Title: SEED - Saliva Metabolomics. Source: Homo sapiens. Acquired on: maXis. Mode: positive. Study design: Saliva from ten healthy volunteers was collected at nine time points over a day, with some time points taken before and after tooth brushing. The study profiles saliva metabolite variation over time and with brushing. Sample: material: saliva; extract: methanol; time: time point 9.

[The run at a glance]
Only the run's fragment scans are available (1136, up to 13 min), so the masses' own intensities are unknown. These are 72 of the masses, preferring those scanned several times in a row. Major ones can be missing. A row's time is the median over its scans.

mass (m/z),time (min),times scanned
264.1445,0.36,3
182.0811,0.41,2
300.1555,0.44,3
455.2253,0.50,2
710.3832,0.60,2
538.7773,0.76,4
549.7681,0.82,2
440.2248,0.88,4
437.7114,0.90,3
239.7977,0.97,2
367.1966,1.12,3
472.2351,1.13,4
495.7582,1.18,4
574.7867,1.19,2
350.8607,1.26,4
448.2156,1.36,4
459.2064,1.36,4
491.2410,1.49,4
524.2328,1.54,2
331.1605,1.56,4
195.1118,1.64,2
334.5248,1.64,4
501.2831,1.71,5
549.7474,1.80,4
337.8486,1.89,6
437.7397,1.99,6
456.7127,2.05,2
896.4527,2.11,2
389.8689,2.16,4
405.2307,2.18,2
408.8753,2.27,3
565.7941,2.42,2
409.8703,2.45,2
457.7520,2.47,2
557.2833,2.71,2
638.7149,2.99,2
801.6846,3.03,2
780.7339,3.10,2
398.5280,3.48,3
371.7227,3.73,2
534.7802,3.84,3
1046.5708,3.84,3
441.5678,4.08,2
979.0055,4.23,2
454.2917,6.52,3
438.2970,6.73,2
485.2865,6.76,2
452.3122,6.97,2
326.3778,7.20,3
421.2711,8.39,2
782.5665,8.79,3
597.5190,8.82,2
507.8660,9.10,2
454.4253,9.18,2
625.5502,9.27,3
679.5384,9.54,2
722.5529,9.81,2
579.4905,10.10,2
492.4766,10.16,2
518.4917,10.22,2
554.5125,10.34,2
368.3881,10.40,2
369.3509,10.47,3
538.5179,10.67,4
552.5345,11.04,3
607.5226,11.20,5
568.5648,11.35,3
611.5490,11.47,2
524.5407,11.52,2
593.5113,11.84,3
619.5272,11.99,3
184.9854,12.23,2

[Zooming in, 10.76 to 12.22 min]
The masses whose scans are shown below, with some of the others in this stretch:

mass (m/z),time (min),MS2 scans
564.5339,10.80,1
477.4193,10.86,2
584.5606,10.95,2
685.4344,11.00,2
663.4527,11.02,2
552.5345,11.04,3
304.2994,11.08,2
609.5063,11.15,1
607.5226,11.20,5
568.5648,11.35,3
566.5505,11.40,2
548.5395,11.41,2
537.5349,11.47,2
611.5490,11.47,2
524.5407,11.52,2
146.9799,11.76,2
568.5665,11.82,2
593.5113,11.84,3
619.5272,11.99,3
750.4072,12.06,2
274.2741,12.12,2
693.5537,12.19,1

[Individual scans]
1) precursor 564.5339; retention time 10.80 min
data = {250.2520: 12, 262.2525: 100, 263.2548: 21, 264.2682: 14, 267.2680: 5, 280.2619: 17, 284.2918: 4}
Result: Likely formula C36H69NO3 ([M+H]+, ion C36H70NO3+). Estimated probability 0.97.
Annotated peaks:
250.2520: C17H32N+
262.2525: C18H32N+
264.2682: C18H34N+
267.2680: C18H35O+
280.2619: C18H34NO+

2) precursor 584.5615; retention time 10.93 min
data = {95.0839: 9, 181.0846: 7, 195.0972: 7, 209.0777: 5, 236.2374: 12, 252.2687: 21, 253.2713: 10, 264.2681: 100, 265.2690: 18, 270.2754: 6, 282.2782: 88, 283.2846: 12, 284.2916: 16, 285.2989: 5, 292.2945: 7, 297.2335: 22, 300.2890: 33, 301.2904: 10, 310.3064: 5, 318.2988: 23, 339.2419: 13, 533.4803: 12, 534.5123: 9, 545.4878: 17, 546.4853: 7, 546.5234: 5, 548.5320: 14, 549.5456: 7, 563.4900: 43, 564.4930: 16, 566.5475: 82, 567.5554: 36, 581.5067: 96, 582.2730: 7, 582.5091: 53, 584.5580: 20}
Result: Likely formula C36H73NO4 ([M+H]+, ion C36H74NO4+). Estimated probability 0.96.
Annotated peaks:
236.2374: C16H30N+
252.2687: C17H34N+
264.2681: C18H34N+
282.2782: C18H36NO+
300.2890: C18H38NO2+
318.2988: C18H40NO3+
566.5475: C36H72NO3+ (loss of H2O)
584.5580: precursor

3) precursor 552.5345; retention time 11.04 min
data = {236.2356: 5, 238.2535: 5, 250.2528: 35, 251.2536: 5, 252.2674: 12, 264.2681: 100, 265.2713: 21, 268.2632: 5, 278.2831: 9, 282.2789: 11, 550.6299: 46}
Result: ceramide; Cer 35:1;O2; C35H69NO3; [M+H]+.
Annotated peaks:
236.2356: C16H30N+
238.2535: C16H32N+
250.2528: C17H32N+
252.2674: C17H34N+
264.2681: C18H34N+
268.2632: C17H34NO+
278.2831: C19H36N+
282.2789: C18H36NO+

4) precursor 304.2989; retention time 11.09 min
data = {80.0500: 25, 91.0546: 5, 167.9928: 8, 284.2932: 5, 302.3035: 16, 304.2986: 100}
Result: Ion formula C21H38N+; adduct and structure open. Estimated probability 0.92.
Annotated peaks:
80.0500: C5H6N+
91.0546: C7H7+
304.2986: precursor

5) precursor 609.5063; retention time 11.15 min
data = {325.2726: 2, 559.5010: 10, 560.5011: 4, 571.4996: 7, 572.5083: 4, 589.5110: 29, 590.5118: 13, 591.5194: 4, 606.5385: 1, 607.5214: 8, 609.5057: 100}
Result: Reads as inorganic or metal-containing ion. Estimated probability 0.80.

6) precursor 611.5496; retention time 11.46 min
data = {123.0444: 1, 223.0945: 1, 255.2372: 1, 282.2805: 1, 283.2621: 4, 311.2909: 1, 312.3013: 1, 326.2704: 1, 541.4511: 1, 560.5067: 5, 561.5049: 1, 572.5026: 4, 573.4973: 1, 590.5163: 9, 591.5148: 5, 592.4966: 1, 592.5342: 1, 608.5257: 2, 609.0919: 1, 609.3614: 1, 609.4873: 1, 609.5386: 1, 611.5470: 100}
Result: Reads as inorganic or metal-containing ion. Estimated probability 0.80.

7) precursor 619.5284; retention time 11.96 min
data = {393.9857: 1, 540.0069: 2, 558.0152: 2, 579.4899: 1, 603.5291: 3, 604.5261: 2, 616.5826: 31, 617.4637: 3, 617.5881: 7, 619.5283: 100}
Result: Reads as inorganic or metal-containing ion. Estimated probability 0.80.

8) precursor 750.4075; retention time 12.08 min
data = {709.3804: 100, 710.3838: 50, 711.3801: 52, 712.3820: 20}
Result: Level 4: C42H50F2N9O2+.
Annotated peaks:
709.3804: C40H47F2N8O2+ (loss of C2H3N)

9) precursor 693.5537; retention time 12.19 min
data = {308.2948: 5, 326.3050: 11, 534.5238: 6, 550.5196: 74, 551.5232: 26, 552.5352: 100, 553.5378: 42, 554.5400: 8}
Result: Tentatively the lipid PE-Cer 35:0;O3 (C37H77N2O7P, [M+H]+). Estimated probability 0.98.
Annotated peaks:
308.2948: C20H38NO+
326.3050: C20H40NO2+
534.5238: C35H68NO2+
550.5196: C35H68NO3+
552.5352: C35H70NO3+

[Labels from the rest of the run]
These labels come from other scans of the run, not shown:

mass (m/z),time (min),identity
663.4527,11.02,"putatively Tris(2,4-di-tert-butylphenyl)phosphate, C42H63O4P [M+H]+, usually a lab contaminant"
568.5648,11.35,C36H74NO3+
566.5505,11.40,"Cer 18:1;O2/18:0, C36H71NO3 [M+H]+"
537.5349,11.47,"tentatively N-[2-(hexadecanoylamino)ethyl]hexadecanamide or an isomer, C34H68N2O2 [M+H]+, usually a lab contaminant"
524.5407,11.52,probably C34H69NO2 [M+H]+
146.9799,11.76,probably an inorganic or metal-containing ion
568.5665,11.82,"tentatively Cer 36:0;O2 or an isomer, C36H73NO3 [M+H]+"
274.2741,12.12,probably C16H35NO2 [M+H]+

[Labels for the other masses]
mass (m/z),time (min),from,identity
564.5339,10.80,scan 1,probably C36H69NO3 [M+H]+
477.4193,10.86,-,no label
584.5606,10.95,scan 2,probably C36H73NO4 [M+H]+
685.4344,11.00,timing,"probably [M+Na]+ of the molecule that gives 663.4527 (putatively Tris(2,4-di-tert-butylphenyl)phosphate), usually a lab contaminant"
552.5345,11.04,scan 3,"Cer 35:1;O2, C35H69NO3 [M+H]+"
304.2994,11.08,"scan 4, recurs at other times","C21H38N+ (perhaps background, or a peak's tail)"
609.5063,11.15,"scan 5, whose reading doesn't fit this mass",no label
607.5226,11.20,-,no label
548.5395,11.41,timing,probably [M+H-H2O]+ of the molecule that gives 566.5505 (Cer 18:1;O2/18:0)
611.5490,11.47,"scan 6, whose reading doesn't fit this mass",no label
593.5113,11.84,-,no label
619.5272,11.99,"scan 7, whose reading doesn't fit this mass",no label
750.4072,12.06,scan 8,C42H50F2N9O2+
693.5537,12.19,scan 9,"tentatively PE-Cer 35:0;O3, C37H77N2O7P [M+H]+"

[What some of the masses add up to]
- At 11.02 min, 2 masses probably come from one molecule, putatively Tris(2,4-di-tert-butylphenyl)phosphate (C42H63O4P), usually a lab contaminant: 663.4527 [M+H]+ and 685.4344 [M+Na]+.
- At 11.40 min, 2 masses probably come from one molecule, Cer 18:1;O2/18:0 (C36H71NO3): 566.5505 [M+H]+ and 548.5395 [M+H-H2O]+.